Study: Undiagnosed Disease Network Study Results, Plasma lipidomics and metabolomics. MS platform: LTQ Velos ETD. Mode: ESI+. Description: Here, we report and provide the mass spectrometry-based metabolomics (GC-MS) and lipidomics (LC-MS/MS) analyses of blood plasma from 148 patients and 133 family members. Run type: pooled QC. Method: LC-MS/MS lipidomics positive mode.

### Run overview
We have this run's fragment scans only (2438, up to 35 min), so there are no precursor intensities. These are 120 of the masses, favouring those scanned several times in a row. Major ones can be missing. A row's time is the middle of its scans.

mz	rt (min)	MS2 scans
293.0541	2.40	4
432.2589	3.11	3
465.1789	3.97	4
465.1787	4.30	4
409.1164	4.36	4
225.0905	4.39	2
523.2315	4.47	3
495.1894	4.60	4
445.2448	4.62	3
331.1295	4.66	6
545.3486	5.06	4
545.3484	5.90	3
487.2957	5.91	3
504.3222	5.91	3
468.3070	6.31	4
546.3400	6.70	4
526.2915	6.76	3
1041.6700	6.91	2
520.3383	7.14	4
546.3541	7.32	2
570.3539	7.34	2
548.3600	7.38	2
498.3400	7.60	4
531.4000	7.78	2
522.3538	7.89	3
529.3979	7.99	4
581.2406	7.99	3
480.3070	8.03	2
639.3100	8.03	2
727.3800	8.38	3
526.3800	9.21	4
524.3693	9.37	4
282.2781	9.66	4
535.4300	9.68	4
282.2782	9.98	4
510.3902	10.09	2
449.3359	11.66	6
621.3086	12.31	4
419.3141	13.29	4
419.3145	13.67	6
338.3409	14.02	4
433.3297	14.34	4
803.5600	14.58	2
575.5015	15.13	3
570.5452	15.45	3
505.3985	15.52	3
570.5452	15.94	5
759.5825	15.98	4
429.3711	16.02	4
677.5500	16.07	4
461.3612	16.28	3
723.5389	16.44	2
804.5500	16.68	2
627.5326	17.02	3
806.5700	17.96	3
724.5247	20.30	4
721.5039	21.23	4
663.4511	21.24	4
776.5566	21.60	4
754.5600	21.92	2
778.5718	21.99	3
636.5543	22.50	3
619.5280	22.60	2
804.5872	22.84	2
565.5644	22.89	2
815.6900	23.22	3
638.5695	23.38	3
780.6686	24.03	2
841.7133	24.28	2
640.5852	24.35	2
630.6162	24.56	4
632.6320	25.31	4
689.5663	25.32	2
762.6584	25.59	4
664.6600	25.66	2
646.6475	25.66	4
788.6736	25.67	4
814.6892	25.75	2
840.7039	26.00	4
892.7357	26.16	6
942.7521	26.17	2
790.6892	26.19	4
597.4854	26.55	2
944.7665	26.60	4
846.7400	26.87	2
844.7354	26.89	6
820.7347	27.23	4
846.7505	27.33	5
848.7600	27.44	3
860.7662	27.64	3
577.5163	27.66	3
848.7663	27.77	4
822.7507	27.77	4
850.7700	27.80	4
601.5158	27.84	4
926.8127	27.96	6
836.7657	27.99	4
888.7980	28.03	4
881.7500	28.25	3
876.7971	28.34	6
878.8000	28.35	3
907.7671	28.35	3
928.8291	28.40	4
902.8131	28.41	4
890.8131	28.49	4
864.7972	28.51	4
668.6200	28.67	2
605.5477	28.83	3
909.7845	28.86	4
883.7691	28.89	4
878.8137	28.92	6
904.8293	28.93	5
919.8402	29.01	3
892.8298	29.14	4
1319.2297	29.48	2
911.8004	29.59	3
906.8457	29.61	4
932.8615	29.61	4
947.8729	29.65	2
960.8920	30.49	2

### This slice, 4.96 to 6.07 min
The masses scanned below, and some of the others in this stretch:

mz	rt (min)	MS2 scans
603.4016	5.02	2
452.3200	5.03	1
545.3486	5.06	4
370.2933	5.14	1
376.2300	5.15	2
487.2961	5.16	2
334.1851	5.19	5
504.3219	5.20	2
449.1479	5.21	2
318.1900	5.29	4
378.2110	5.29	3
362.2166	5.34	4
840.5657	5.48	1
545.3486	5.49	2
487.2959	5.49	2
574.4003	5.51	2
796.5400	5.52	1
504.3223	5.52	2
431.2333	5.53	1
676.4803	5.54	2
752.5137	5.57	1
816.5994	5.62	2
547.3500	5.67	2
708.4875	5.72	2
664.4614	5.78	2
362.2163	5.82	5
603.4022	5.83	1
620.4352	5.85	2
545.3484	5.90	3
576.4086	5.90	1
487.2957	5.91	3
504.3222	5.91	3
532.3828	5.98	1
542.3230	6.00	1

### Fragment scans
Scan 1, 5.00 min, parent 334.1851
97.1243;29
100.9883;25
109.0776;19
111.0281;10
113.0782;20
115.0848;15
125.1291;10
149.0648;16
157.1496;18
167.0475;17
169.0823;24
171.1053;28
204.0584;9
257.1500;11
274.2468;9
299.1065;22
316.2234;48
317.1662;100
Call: Ion formula C15H28NO7+; adduct and structure open. This scan alone may not settle the call. Much of the strong signal is not assigned to this ion.

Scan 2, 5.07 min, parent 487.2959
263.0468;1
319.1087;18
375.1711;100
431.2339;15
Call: Tentatively CC(C)(C)c1cc2c(c(C(C)(C)C)c1)OP(=O)(O)Oc1c(cc(C(C)(C)C)cc1C(C)(C)C)C2 (C29H43O4P, [M+H]+). (p = 0.54).
Structure candidates for C29H43O4P [M+H]+, most likely first:
  CC(C)(C)c1cc2c(c(C(C)(C)C)c1)OP(=O)(O)Oc1c(cc(C(C)(C)C)cc1C(C)(C)C)C2: 0.54
  CC(C)(C)c1ccc2c(C(C)(C)C)c1Cc1c(C(C)(C)C)ccc(c1C(C)(C)C)OP(=O)(O)O2: 0.04
  COP1(=O)Oc2c(cc(C(C)(C)C)cc2C(C)(C)C)-c2cc(C(C)(C)C)cc(C(C)(C)C)c2O1: 0.04
  CC(C)(C)c1cc2c(c(C(C)(C)C)c1)Cc1c(cc(C(C)(C)C)cc1C(C)(C)C)OP(=O)(O)O2: 0.04
  none of these: 0.34
Annotated peaks:
  431.2339: C25H36O4P+ loss of C4H8
  375.1711: C21H28O4P+
  319.1087: C17H20O4P+

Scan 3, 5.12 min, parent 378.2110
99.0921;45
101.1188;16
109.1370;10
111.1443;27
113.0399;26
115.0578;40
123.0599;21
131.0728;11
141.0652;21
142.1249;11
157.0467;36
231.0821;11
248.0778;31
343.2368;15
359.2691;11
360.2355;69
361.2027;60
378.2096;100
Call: Best ion formula, uncertain: C17H32NO8+. This scan alone may not settle the call.

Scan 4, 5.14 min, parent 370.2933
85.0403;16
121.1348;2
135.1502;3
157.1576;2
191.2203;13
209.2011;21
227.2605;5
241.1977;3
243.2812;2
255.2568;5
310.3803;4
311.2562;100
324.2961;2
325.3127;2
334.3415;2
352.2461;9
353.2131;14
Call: Best ion formula, uncertain: C21H40NO4+. This scan alone may not settle the call. (p = 0.70).
Annotated peaks:
  311.2562: C19H35O3+ loss of C2H5NO

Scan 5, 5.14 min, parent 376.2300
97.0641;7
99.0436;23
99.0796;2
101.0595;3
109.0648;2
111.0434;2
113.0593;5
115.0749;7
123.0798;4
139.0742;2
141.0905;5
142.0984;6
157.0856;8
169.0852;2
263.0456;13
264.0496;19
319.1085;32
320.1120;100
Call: Best ion formula, uncertain: C18H34NO7+. This scan alone may not settle the call.

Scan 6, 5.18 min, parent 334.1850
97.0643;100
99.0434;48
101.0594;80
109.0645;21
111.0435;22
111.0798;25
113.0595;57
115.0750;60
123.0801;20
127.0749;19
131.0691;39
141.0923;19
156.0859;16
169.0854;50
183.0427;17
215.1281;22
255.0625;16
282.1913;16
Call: Ion C15H28NO7+, likely [M+NH4]+ of C15H24O7; structure open. This scan alone may not settle the call. (p = 0.75).
Annotated peaks:
  215.1281: C11H19O4+
  183.0427: C12H7O2+
  169.0854: C9H13O3+
  131.0691: C6H11O3+
  127.0749: C7H11O2+
  123.0801: C8H11O+
  115.0750: C6H11O2+
  113.0595: C6H9O2+
  111.0798: C7H11O+
  111.0435: C6H7O2+
  109.0645: C7H9O+
  101.0594: C5H9O2+
  99.0434: C5H7O2+
  97.0643: C6H9O+

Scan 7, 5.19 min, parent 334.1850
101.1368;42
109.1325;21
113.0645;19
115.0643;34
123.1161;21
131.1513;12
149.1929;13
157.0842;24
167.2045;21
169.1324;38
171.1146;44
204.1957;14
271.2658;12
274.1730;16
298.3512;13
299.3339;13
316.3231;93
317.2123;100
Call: Ion formula C15H28NO7+; adduct and structure open. This scan alone may not settle the call.

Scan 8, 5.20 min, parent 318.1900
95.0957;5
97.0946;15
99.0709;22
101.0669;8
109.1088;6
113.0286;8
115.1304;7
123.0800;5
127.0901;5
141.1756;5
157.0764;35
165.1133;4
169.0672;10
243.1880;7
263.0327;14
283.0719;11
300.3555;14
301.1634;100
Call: Best ion formula, uncertain: C15H28NO6+.

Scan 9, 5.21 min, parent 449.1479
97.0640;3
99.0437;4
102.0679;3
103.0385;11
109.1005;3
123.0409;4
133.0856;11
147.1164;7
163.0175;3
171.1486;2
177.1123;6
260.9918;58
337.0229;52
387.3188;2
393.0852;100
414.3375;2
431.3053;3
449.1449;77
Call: Mass differences fit C4H8 to 393.0852. Low-mass fragments fit 147.1164 C11H15+, 133.0856 C6H13O3+, 103.0385 C4H7O3+. Tentative formulas, best first: C20H25N4O6S+, score 0.08. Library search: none.

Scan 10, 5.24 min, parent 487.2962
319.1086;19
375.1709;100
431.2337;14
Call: Tentatively CC(C)(C)c1cc2c(c(C(C)(C)C)c1)OP(=O)(O)Oc1c(cc(C(C)(C)C)cc1C(C)(C)C)C2 (C29H43O4P, [M+H]+). (p = 0.53).
Structure candidates for C29H43O4P [M+H]+, most likely first:
  CC(C)(C)c1cc2c(c(C(C)(C)C)c1)OP(=O)(O)Oc1c(cc(C(C)(C)C)cc1C(C)(C)C)C2: 0.53
  CC(C)(C)c1ccc2c(C(C)(C)C)c1Cc1c(C(C)(C)C)ccc(c1C(C)(C)C)OP(=O)(O)O2: 0.04
  COP1(=O)Oc2c(cc(C(C)(C)C)cc2C(C)(C)C)-c2cc(C(C)(C)C)cc(C(C)(C)C)c2O1: 0.04
  CC(C)(C)c1cc2c(c(C(C)(C)C)c1)Cc1c(cc(C(C)(C)C)cc1C(C)(C)C)OP(=O)(O)O2: 0.04
  none of these: 0.35
Annotated peaks:
  431.2337: C25H36O4P+ loss of C4H8
  375.1709: C21H28O4P+
  319.1086: C17H20O4P+

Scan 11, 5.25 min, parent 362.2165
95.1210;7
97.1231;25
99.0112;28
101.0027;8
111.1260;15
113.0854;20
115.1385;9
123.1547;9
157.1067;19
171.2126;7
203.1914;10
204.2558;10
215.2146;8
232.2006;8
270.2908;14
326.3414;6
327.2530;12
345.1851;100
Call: Ion formula C17H32NO7+; adduct and structure open. This scan alone may not settle the call.

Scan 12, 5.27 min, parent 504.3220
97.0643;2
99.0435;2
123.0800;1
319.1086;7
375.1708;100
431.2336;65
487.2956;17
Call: This mass peaks at the same time as that of scan 2, and the two masses fit one molecule, C29H43O4P, as [M+H]+ there and [M+NH4]+ here. The ion is then C29H47NO4P+.
Structure candidates for C29H43O4P [M+NH4]+, most likely first:
  CC(C)(C)c1cc2c(c(C(C)(C)C)c1)OP(=O)(O)Oc1c(cc(C(C)(C)C)cc1C(C)(C)C)C2: 0.47
  none of these: 0.53
Annotated peaks:
  487.2956: C29H44O4P+ loss of NH3
  431.2336: C25H36O4P+ loss of C4H11N
  375.1708: C21H28O4P+
  319.1086: C17H20O4P+

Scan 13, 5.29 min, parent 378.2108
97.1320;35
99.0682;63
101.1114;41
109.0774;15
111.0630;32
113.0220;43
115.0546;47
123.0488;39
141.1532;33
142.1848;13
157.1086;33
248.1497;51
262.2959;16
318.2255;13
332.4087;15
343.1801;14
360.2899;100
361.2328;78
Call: Best ion formula, uncertain: C17H32NO8+. This scan alone may not settle the call.

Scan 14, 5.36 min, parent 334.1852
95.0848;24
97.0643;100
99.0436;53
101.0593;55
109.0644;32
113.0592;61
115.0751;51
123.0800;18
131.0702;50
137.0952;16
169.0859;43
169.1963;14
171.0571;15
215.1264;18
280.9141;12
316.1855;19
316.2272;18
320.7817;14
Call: Ion C15H28NO7+, likely [M+NH4]+ of C15H24O7; structure open. This scan alone may not settle the call. (p = 0.75).
Annotated peaks:
  215.1264: C11H19O4+
  169.0859: C9H13O3+
  137.0952: C9H13O+
  131.0702: C6H11O3+
  123.0800: C8H11O+
  115.0751: C6H11O2+
  113.0592: C6H9O2+
  109.0644: C7H9O+
  101.0593: C5H9O2+
  99.0436: C5H7O2+
  97.0643: C6H9O+
  95.0848: C7H11+

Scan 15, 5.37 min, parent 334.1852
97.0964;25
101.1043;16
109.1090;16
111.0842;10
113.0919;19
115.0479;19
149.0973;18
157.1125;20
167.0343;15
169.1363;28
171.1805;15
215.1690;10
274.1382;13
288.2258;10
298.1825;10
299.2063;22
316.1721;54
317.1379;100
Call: Ion formula C15H28NO7+; adduct and structure open. This scan alone may not settle the call.

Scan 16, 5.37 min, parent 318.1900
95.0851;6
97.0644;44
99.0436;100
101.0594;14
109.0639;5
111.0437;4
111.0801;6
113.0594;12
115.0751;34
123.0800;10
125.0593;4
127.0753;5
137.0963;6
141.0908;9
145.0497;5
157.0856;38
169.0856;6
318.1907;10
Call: Ion C15H28NO6+, likely [M+NH4]+ of C15H24O6; structure open. (p = 0.87).
Structure candidates for C15H24O6 [M+NH4]+, most likely first:
  CC=COC1C(C2COC(C)(C)O2)OC2OC(C)(C)OC21: 0.11
  none of these: 0.89
Annotated peaks:
  318.1907: C15H28NO6+ precursor
  169.0856: C9H13O3+
  157.0856: C8H13O3+
  145.0497: C6H9O4+
  141.0908: C8H13O2+
  137.0963: C9H13O+
  127.0753: C7H11O2+
  125.0593: C7H9O2+
  123.0800: C8H11O+
  115.0751: C6H11O2+
  113.0594: C6H9O2+
  111.0801: C7H11O+
  111.0437: C6H7O2+
  109.0639: C7H9O+
  101.0594: C5H9O2+
  99.0436: C5H7O2+
  97.0644: C6H9O+
  95.0851: C7H11+

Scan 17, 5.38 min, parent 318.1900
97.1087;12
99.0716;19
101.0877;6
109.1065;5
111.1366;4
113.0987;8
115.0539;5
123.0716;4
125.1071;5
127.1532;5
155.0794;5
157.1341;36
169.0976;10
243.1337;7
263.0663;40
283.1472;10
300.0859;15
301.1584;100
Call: Ion formula C15H28NO6+; adduct and structure open. This scan alone may not settle the call. Much of the strong signal is not assigned to this ion.

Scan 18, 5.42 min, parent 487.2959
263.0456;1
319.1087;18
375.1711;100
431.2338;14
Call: Tentatively CC(C)(C)c1cc2c(c(C(C)(C)C)c1)OP(=O)(O)Oc1c(cc(C(C)(C)C)cc1C(C)(C)C)C2 (C29H43O4P, [M+H]+). (p = 0.54). Likely class: Organic phosphoric acids and derivatives.
Structure candidates for C29H43O4P [M+H]+, most likely first:
  CC(C)(C)c1cc2c(c(C(C)(C)C)c1)OP(=O)(O)Oc1c(cc(C(C)(C)C)cc1C(C)(C)C)C2: 0.54
  CC(C)(C)c1ccc2c(C(C)(C)C)c1Cc1c(C(C)(C)C)ccc(c1C(C)(C)C)OP(=O)(O)O2: 0.04
  COP1(=O)Oc2c(cc(C(C)(C)C)cc2C(C)(C)C)-c2cc(C(C)(C)C)cc(C(C)(C)C)c2O1: 0.04
  CC(C)(C)c1cc2c(c(C(C)(C)C)c1)Cc1c(cc(C(C)(C)C)cc1C(C)(C)C)OP(=O)(O)O2: 0.04
  none of these: 0.34
Annotated peaks:
  431.2338: C25H36O4P+ loss of C4H8
  375.1711: C21H28O4P+
  319.1087: C17H20O4P+

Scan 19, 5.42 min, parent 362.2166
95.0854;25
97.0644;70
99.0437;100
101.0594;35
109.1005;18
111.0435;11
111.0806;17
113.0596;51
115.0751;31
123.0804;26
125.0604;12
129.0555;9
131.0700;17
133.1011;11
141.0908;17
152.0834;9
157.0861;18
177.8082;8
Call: Ion C17H32NO7+, likely [M+NH4]+ of C17H28O7; structure open. (p = 0.79).
Annotated peaks:
  157.0861: C8H13O3+
  141.0908: C8H13O2+
  133.1011: C10H13+
  131.0700: C6H11O3+
  123.0804: C8H11O+
  115.0751: C6H11O2+
  113.0596: C6H9O2+
  111.0806: C7H11O+
  111.0435: C6H7O2+
  109.1005: C8H13+
  101.0594: C5H9O2+
  99.0437: C5H7O2+
  97.0644: C6H9O+
  95.0854: C7H11+

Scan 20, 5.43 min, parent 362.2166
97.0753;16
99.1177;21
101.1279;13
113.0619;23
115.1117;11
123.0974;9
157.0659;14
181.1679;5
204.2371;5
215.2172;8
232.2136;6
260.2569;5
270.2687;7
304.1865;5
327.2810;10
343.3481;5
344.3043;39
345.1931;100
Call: Ion formula C17H32NO7+; adduct and structure open. This scan alone may not settle the call.

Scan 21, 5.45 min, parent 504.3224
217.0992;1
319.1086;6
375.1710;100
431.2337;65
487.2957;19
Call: Elutes with scan 18, and together they fit one molecule, C29H43O4P, as [M+H]+ there and [M+NH4]+ here. The ion is then C29H47NO4P+.
Structure candidates for C29H43O4P [M+NH4]+, most likely first:
  CC(C)(C)c1cc2c(c(C(C)(C)C)c1)OP(=O)(O)Oc1c(cc(C(C)(C)C)cc1C(C)(C)C)C2: 0.47
  none of these: 0.53
Annotated peaks:
  487.2957: C29H44O4P+ loss of NH3
  431.2337: C25H36O4P+ loss of C4H11N
  375.1710: C21H28O4P+
  319.1086: C17H20O4P+

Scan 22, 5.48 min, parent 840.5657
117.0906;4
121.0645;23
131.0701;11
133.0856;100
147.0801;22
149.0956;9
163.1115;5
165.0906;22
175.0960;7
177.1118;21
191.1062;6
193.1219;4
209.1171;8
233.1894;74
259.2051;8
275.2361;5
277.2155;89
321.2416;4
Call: Ion C42H82NO15+, likely [M+NH4]+ of C42H78O15; structure open. (p = 0.90).
Structure candidates for C42H78O15 [M+NH4]+, most likely first:
  Triton X-100.14, CC(C)(C)CC(C)(C)c1ccc(OCCOCCOCCOCCOCCOCCOCCOCCOCCOCCOCCOCCOCCOCCO)cc1: 0.45
  CCCCCCCCc1ccc(OCCOCCOCCOCCOCCOCCOCCOCCOCCOCCOCCOCCOCCOCCO)cc1: 0.15
  none of these: 0.40
Annotated peaks:
  277.2155: C18H29O2+
  275.2361: C19H31O+
  259.2051: C18H27O+
  233.1894: C16H25O+
  209.1171: C12H17O3+
  193.1219: C12H17O2+
  191.1062: C12H15O2+
  177.1118: C8H17O4+
  175.0960: C8H15O4+
  165.0906: C10H13O2+
  163.1115: C11H15O+
  149.0956: C10H13O+
  147.0801: C10H11O+
  133.0856: C6H13O3+
  131.0701: C6H11O3+
  121.0645: C8H9O+
  117.0906: C6H13O2+

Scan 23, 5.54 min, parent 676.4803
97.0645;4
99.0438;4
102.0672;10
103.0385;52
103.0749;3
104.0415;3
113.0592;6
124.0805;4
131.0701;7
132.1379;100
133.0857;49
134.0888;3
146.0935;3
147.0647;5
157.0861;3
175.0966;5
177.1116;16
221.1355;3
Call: Low-mass fragments fit 147.0647 C6H11O4+, 133.0857 C6H13O3+, 132.1379 C7H18NO+, 131.0701 C6H11O3+, 113.0592 C6H9O2+, 103.0385 C4H7O3+. Often a marker: 133.0857 (polyethylene glycol unit); isomers are possible. Tentative formulas, best first: C36H70NO8S+, score 0.37. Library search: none.

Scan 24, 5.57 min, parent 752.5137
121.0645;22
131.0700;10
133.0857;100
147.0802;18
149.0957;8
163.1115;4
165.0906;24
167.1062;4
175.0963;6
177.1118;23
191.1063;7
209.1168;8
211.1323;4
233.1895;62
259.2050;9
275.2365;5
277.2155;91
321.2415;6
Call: Tentatively CC(C)(C)CC(C)(C)c1ccc(OCCOCCOCCOCCOCCOCCOCCOCCOCCOCCOCCOCCO)cc1 or a related isomer (C38H70O13, [M+NH4]+). (p = 0.51).
Structure candidates for C38H70O13 [M+NH4]+, most likely first:
  CC(C)(C)CC(C)(C)c1ccc(OCCOCCOCCOCCOCCOCCOCCOCCOCCOCCOCCOCCO)cc1: 0.42
  CCCCCCCCc1ccc(OCCOCCOCCOCCOCCOCCOCCOCCOCCOCCOCCOCCO)cc1: 0.17
  none of these: 0.41
Annotated peaks:
  321.2415: C20H33O3+
  277.2155: C18H29O2+
  275.2365: C19H31O+
  259.2050: C18H27O+
  233.1895: C16H25O+
  209.1168: C12H17O3+
  191.1063: C12H15O2+
  177.1118: C8H17O4+
  175.0963: C8H15O4+
  165.0906: C10H13O2+
  163.1115: C11H15O+
  149.0957: C10H13O+
  147.0802: C10H11O+
  133.0857: C6H13O3+
  131.0700: C6H11O3+
  121.0645: C8H9O+

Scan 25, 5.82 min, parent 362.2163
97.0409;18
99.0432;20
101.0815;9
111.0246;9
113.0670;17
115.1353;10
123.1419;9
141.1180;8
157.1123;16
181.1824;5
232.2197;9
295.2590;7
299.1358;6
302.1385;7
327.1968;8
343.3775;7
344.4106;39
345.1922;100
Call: Ion formula C17H32NO7+; adduct and structure open. This scan alone may not settle the call.

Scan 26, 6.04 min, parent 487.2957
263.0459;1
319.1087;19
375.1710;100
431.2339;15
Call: Tentatively CC(C)(C)c1cc2c(c(C(C)(C)C)c1)OP(=O)(O)Oc1c(cc(C(C)(C)C)cc1C(C)(C)C)C2 (C29H43O4P, [M+H]+). (p = 0.54).
Structure candidates for C29H43O4P [M+H]+, most likely first:
  CC(C)(C)c1cc2c(c(C(C)(C)C)c1)OP(=O)(O)Oc1c(cc(C(C)(C)C)cc1C(C)(C)C)C2: 0.54
  CC(C)(C)c1ccc2c(C(C)(C)C)c1Cc1c(C(C)(C)C)ccc(c1C(C)(C)C)OP(=O)(O)O2: 0.04
  COP1(=O)Oc2c(cc(C(C)(C)C)cc2C(C)(C)C)-c2cc(C(C)(C)C)cc(C(C)(C)C)c2O1: 0.04
  CC(C)(C)c1cc2c(c(C(C)(C)C)c1)Cc1c(cc(C(C)(C)C)cc1C(C)(C)C)OP(=O)(O)O2: 0.04
  none of these: 0.34
Annotated peaks:
  431.2339: C25H36O4P+ loss of C4H8
  375.1710: C21H28O4P+
  319.1087: C17H20O4P+

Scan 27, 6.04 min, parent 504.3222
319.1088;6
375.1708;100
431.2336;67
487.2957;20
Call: Comes out with scan 26, and the two masses fit one molecule, C29H43O4P, as [M+H]+ there and [M+NH4]+ here. That would make the ion C29H47NO4P+.
Structure candidates for C29H43O4P [M+NH4]+, most likely first:
  CC(C)(C)c1cc2c(c(C(C)(C)C)c1)OP(=O)(O)Oc1c(cc(C(C)(C)C)cc1C(C)(C)C)C2: 0.47
  none of these: 0.53
Annotated peaks:
  487.2957: C29H44O4P+ loss of NH3
  431.2336: C25H36O4P+ loss of C4H11N
  375.1708: C21H28O4P+
  319.1088: C17H20O4P+

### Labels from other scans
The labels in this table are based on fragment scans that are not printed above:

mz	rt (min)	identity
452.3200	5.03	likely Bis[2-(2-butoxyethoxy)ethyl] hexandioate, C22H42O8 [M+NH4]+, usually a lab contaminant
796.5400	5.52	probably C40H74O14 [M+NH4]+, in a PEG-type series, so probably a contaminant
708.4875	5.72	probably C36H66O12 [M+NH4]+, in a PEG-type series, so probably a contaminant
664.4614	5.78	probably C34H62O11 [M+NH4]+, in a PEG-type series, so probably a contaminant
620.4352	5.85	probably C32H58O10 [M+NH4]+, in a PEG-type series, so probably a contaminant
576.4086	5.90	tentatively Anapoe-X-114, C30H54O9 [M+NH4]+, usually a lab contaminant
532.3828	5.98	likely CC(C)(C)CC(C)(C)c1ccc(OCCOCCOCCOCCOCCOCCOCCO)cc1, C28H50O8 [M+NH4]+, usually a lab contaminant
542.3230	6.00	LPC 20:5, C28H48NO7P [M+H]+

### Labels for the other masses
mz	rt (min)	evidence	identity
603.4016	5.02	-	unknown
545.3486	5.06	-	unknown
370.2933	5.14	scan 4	tentatively C21H40NO4+
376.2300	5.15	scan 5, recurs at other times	tentatively C18H34NO7+ (perhaps background, or a peak's tail)
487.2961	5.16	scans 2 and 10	tentatively CC(C)(C)c1cc2c(c(C(C)(C)C)c1)OP(=O)(O)Oc1c(cc(C(C)(C)C)cc1C(C)(C)C)C2, C29H43O4P [M+H]+, usually a lab contaminant
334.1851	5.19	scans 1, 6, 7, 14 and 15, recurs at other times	probably C15H24O7 [M+NH4]+ (perhaps background, or a peak's tail)
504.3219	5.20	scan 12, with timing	probably [M+NH4]+ of the molecule that gives 487.2961 (C29H43O4P), usually a lab contaminant
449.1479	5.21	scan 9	unknown
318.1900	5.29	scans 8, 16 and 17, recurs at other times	probably C15H24O6 [M+NH4]+ (perhaps background, or a peak's tail)
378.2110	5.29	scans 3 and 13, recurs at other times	tentatively C17H32NO8+ (perhaps background, or a peak's tail)
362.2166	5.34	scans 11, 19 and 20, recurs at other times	probably C17H28O7 [M+NH4]+ (perhaps background, or a peak's tail)
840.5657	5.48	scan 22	probably C42H78O15 [M+NH4]+, in a PEG-type series, so probably a contaminant
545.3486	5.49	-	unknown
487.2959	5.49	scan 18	tentatively CC(C)(C)c1cc2c(c(C(C)(C)C)c1)OP(=O)(O)Oc1c(cc(C(C)(C)C)cc1C(C)(C)C)C2, C29H43O4P [M+H]+, usually a lab contaminant
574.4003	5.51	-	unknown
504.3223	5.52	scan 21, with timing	probably [M+NH4]+ of the molecule that gives 487.2959 (C29H43O4P), usually a lab contaminant
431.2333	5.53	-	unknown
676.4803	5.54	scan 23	unknown
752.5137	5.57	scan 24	tentatively CC(C)(C)CC(C)(C)c1ccc(OCCOCCOCCOCCOCCOCCOCCOCCOCCOCCOCCOCCO)cc1 or an isomer, C38H70O13 [M+NH4]+, usually a lab contaminant
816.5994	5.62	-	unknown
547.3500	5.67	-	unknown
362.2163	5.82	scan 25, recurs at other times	probably C17H32NO7+ (perhaps background, or a peak's tail)
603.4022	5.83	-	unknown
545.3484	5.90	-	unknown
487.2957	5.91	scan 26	tentatively CC(C)(C)c1cc2c(c(C(C)(C)C)c1)OP(=O)(O)Oc1c(cc(C(C)(C)C)cc1C(C)(C)C)C2, C29H43O4P [M+H]+, usually a lab contaminant
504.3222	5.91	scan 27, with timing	probably [M+NH4]+ of the molecule that gives 487.2957 (C29H43O4P), usually a lab contaminant

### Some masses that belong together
- At 5.16 min, 2 masses probably come from one molecule, tentatively CC(C)(C)c1cc2c(c(C(C)(C)C)c1)OP(=O)(O)Oc1c(cc(C(C)(C)C)cc1C(C)(C)C)C2 (C29H43O4P), usually a lab contaminant: 487.2961 [M+H]+ and 504.3219 [M+NH4]+.
- At 5.49 min, 2 masses probably come from one molecule, tentatively CC(C)(C)c1cc2c(c(C(C)(C)C)c1)OP(=O)(O)Oc1c(cc(C(C)(C)C)cc1C(C)(C)C)C2 (C29H43O4P), usually a lab contaminant: 487.2959 [M+H]+ and 504.3223 [M+NH4]+.
- At 5.91 min, 2 masses probably come from one molecule, tentatively CC(C)(C)c1cc2c(c(C(C)(C)C)c1)OP(=O)(O)Oc1c(cc(C(C)(C)C)cc1C(C)(C)C)C2 (C29H43O4P), usually a lab contaminant: 487.2957 [M+H]+ and 504.3222 [M+NH4]+.